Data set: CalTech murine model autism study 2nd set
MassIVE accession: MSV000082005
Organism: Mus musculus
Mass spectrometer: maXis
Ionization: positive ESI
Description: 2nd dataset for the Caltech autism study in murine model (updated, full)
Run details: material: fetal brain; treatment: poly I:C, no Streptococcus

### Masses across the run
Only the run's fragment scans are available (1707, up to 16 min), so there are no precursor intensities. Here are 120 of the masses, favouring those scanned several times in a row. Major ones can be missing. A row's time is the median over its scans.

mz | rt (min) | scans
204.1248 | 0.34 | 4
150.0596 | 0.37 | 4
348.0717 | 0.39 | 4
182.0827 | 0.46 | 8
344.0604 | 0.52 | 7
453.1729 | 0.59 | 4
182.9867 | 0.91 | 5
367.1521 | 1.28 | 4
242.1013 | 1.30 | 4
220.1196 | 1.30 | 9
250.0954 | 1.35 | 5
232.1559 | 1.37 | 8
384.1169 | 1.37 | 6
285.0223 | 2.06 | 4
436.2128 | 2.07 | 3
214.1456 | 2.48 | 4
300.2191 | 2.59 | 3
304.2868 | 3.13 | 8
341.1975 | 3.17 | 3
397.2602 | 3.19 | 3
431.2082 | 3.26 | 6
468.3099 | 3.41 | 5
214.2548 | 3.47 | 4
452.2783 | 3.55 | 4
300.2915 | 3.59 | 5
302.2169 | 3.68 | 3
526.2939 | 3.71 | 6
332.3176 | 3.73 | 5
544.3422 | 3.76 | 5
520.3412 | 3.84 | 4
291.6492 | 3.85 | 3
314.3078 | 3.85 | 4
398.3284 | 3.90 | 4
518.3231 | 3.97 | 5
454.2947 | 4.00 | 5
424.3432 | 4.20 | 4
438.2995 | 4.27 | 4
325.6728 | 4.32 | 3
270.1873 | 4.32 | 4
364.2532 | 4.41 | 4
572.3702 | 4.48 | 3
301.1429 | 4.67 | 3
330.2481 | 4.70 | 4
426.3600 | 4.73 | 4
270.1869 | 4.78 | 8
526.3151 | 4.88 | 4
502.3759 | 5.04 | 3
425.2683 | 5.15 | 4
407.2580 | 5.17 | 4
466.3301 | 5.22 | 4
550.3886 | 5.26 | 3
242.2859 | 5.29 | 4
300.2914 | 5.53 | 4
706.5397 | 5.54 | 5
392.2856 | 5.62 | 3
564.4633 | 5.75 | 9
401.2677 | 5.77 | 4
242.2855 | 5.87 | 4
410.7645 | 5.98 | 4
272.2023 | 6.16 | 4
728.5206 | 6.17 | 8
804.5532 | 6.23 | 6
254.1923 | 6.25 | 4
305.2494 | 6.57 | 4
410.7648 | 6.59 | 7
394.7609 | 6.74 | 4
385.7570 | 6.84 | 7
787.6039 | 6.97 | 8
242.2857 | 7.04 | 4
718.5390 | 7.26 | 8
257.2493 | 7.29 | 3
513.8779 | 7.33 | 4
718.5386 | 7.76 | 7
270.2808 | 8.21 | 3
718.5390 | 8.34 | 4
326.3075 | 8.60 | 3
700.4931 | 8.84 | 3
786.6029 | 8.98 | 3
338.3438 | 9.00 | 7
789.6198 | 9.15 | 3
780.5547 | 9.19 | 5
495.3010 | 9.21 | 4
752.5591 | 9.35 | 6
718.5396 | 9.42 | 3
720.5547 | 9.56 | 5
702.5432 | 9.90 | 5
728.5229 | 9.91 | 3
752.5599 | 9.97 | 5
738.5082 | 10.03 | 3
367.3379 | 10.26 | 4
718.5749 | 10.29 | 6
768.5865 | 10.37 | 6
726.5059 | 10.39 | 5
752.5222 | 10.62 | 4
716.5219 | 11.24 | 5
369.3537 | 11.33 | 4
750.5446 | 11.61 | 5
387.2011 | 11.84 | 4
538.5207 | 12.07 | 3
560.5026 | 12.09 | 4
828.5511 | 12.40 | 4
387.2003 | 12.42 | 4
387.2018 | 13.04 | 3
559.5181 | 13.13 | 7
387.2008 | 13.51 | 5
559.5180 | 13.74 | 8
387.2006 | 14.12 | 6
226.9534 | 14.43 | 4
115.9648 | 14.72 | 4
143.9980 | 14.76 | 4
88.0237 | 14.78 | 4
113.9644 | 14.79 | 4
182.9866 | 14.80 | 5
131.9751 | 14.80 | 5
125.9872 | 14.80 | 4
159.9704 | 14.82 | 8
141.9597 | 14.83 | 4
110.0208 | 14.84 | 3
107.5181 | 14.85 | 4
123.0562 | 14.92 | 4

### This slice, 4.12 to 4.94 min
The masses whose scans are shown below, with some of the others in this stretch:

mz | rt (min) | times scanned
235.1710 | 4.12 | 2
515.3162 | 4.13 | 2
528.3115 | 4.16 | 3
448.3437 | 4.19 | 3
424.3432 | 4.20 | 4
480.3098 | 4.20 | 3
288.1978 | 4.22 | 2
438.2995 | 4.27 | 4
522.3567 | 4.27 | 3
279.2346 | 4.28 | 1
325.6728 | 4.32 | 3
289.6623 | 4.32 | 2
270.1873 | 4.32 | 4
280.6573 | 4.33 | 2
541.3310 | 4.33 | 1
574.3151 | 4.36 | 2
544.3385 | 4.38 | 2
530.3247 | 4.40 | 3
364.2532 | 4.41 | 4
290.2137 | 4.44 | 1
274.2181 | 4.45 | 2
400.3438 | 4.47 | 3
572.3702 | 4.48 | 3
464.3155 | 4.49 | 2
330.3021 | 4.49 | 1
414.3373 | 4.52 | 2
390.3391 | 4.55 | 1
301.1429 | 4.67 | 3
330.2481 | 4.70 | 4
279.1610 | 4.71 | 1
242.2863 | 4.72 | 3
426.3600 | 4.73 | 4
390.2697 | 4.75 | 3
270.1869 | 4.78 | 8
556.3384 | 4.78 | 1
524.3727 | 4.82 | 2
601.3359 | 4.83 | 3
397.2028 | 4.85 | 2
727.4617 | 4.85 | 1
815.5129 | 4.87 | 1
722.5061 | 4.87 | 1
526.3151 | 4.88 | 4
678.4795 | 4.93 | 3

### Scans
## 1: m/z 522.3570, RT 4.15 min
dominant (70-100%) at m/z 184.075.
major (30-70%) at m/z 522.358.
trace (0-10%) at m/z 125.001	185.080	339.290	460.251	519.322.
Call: Ion formula C26H53NO7P+; adduct and structure open. Class: Glycerophospholipids.

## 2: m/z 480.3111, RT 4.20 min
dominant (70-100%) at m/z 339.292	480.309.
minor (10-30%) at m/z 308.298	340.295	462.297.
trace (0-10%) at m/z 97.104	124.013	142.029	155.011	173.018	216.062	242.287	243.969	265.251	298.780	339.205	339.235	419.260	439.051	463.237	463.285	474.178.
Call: Level 3: LPE 18:1 | C23H46NO7P | [M+H]+.

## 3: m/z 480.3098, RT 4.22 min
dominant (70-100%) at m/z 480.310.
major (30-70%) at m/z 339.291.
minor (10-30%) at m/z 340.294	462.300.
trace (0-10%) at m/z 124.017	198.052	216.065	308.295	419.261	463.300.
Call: [M+H]+ of LPE 18:1, C23H46NO7P (rule-based lipid annotation).

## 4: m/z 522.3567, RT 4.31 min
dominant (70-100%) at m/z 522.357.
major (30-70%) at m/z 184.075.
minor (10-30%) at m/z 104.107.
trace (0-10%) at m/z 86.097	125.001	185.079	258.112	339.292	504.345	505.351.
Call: lysophosphatidylcholine; LPC 18:1; C26H52NO7P; [M+H]+.

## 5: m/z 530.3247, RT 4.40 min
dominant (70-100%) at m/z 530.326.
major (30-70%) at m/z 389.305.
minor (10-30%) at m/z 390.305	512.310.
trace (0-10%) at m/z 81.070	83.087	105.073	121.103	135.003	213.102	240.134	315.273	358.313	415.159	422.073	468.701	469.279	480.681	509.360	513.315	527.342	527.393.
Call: lysophosphatidylethanolamine; LPE 22:4; C27H48NO7P; [M+H]+.

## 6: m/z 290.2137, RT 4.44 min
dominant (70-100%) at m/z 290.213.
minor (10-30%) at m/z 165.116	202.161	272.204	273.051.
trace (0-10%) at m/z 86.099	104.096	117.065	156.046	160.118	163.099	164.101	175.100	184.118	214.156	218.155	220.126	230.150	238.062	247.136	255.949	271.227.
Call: Mass differences fit H2O to 272.204. Ion formula probably C18H28NO2+.

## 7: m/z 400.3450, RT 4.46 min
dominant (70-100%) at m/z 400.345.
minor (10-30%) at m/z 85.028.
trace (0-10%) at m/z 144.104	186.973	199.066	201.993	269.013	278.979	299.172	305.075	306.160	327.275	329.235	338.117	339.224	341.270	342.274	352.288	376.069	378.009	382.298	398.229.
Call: acylcarnitine; CAR 16:0; C23H45NO4; [M+H]+. Branching and the place of the chain on the backbone are not determined.

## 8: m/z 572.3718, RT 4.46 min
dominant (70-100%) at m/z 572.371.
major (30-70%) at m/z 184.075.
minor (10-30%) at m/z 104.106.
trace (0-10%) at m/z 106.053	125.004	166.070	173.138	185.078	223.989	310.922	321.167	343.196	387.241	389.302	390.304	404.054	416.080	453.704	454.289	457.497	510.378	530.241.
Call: [M+H]+ of LPC 22:4, C30H54NO7P (rule-based lipid annotation).

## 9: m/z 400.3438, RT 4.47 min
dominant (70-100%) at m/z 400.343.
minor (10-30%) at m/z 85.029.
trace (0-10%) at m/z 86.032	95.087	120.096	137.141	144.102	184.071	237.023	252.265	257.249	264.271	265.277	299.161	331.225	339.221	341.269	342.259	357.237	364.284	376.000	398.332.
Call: [M+H]+ of CAR 16:0, C23H45NO4 (rule-based lipid annotation).

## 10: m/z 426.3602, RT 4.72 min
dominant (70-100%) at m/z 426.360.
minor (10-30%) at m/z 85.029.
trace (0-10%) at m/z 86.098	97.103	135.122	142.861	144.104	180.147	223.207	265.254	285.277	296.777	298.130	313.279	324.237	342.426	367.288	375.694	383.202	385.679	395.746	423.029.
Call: [M+H]+ of CAR 18:1, C25H47NO4 (rule-based lipid annotation).

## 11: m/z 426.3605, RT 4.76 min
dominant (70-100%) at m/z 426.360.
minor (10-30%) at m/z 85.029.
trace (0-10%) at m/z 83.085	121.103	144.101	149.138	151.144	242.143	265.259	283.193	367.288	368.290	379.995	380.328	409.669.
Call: Fragments are those of a acylcarnitine. Mass fits CAR 18:1, C25H47NO4, as [M+H]+. The chain is known only by its carbons and double bonds.

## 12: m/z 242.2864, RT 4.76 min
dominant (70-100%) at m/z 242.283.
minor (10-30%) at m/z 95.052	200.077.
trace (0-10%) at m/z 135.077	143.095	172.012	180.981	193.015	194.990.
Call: Ion formula probably C16H36N+. A better scan would help confirm this.

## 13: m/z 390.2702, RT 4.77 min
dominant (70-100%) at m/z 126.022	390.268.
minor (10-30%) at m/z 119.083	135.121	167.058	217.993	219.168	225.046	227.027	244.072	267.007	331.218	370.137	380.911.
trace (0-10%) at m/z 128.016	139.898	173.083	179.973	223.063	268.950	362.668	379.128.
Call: Tentatively the lipid FA 18:1 amide of taurine (C20H39NO4S, [M+H]+).

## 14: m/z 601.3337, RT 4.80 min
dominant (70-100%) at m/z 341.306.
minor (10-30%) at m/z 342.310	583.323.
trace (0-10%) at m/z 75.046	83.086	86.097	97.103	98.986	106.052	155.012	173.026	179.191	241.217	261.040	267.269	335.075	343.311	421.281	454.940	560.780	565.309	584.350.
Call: Mass differences fit H2O to 583.323. Likely the lipid LPI 18:0 (C27H53O12P, [M+H]+).

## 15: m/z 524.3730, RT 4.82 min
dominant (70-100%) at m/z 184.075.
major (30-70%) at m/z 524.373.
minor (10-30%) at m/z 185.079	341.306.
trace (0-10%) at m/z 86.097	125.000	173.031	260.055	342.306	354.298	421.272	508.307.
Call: Fragment formulas: 341.306 C21H41O3+, 184.075 C5H15NO4P+, 125.000 C2H6O4P+. Ion formula C26H55NO7P+; adduct and structure open. Class: Glycerophospholipids.

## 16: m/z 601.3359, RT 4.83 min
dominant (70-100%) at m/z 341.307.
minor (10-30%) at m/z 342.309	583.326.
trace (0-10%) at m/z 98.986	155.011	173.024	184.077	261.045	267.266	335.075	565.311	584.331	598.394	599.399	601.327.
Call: Mass differences fit H2O to 583.326. Likely the lipid LPI 18:0 (C27H53O12P, [M+H]+).

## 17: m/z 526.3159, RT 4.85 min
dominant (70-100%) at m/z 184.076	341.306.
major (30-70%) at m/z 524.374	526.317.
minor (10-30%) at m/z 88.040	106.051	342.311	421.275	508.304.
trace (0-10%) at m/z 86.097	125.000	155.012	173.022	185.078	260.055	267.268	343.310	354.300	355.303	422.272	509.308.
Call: Peaks explained: 508.304 C24H47NO8P+, 341.306 C21H41O3+, 106.051 C3H8NO3+. [M+H]+ of LPS 18:0, C24H48NO9P.

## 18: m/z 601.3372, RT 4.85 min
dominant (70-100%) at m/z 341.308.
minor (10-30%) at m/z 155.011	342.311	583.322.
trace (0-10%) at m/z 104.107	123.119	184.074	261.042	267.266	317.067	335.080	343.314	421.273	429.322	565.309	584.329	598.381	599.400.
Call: Fragment formulas: 583.322 C27H52O11P+, 341.308 C21H41O3+. [M+H]+ of LPI 18:0, C27H53O12P.

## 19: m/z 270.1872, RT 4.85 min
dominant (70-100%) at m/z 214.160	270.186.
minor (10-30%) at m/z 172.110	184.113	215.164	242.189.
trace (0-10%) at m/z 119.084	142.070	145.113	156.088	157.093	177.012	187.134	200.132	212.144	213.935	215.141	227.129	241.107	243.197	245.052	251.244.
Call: Ion C18H24NO+, likely [M+H]+ of C18H23NO; structure open. A better scan would help confirm this.

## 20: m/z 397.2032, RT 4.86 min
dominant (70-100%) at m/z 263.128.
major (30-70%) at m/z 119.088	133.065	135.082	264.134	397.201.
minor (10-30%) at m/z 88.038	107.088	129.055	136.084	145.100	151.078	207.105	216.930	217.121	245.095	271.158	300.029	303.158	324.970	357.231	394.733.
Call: Ion formula probably C24H29O5+. A better scan would help confirm this.

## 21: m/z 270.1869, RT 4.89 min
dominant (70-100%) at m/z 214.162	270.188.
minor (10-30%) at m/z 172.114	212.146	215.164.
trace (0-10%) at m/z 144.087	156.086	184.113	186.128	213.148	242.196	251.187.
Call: Ion C18H24NO+, likely [M+H]+ of C18H23NO; structure open. Class: Indoles and derivatives.

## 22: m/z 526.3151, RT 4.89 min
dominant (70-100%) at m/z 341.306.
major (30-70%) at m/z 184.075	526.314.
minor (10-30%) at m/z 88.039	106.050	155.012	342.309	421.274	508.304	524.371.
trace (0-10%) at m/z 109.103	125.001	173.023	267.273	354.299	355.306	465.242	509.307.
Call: [M+H]+ of LPS 18:0, C24H48NO9P.

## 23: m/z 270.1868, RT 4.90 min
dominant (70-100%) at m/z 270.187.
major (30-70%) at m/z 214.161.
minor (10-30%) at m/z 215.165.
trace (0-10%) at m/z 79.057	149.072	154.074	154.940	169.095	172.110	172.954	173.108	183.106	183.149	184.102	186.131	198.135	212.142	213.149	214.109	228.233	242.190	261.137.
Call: Ion formula probably C18H24NO+.

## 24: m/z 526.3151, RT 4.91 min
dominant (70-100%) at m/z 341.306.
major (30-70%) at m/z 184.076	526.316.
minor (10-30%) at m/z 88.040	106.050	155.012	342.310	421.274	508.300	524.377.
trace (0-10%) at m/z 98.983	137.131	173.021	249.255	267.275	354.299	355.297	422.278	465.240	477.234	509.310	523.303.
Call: [M+H]+ of LPS 18:0, C24H48NO9P.

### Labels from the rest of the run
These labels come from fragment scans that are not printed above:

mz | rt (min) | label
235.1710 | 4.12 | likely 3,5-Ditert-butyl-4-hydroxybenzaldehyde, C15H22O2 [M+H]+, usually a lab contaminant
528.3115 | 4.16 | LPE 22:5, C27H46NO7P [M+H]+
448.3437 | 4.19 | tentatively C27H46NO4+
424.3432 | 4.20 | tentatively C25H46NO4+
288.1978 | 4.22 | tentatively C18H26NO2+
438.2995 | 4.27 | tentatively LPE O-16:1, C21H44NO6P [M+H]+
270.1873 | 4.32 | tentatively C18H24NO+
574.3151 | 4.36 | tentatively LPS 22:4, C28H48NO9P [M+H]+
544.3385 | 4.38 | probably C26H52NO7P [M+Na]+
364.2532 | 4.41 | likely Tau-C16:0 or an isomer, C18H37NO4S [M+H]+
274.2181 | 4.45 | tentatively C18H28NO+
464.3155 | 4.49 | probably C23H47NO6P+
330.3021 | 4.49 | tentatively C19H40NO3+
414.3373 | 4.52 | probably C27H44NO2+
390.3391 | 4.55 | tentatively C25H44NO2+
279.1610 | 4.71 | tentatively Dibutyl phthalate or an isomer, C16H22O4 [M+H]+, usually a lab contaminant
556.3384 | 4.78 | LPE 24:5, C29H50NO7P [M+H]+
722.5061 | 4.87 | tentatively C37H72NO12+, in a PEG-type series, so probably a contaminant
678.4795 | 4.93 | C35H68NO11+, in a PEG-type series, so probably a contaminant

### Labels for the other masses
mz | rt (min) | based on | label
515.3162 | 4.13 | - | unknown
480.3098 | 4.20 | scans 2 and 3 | LPE 18:1, C23H46NO7P [M+H]+
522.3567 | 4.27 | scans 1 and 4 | LPC 18:1, C26H52NO7P [M+H]+
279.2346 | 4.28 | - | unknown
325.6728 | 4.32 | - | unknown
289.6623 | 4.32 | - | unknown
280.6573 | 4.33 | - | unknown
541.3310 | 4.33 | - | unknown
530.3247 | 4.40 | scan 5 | LPE 22:4, C27H48NO7P [M+H]+
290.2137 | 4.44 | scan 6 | tentatively C18H28NO2+
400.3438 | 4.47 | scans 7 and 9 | CAR 16:0, C23H45NO4 [M+H]+
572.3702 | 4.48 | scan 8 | LPC 22:4, C30H54NO7P [M+H]+
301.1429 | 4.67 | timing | probably [M+Na]+ of the molecule that gives 279.1610 (tentatively Dibutyl phthalate or an isomer), usually a lab contaminant
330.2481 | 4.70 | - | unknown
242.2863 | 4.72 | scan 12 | tentatively C16H36N+
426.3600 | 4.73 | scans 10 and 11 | CAR 18:1, C25H47NO4 [M+H]+
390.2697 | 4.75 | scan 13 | tentatively FA 18:1 amide of taurine, C20H39NO4S [M+H]+
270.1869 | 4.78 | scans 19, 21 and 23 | probably C18H23NO [M+H]+
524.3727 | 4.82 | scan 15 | C26H55NO7P+
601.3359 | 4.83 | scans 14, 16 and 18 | likely LPI 18:0, C27H53O12P [M+H]+
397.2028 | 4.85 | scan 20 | tentatively C24H29O5+
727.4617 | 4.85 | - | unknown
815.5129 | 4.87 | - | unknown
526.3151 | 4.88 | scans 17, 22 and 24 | LPS 18:0, C24H48NO9P [M+H]+

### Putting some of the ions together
- At 4.71 min, 2 masses probably come from one molecule, tentatively Dibutyl phthalate or an isomer (C16H22O4), usually a lab contaminant: 279.1610 [M+H]+ and 301.1429 [M+Na]+.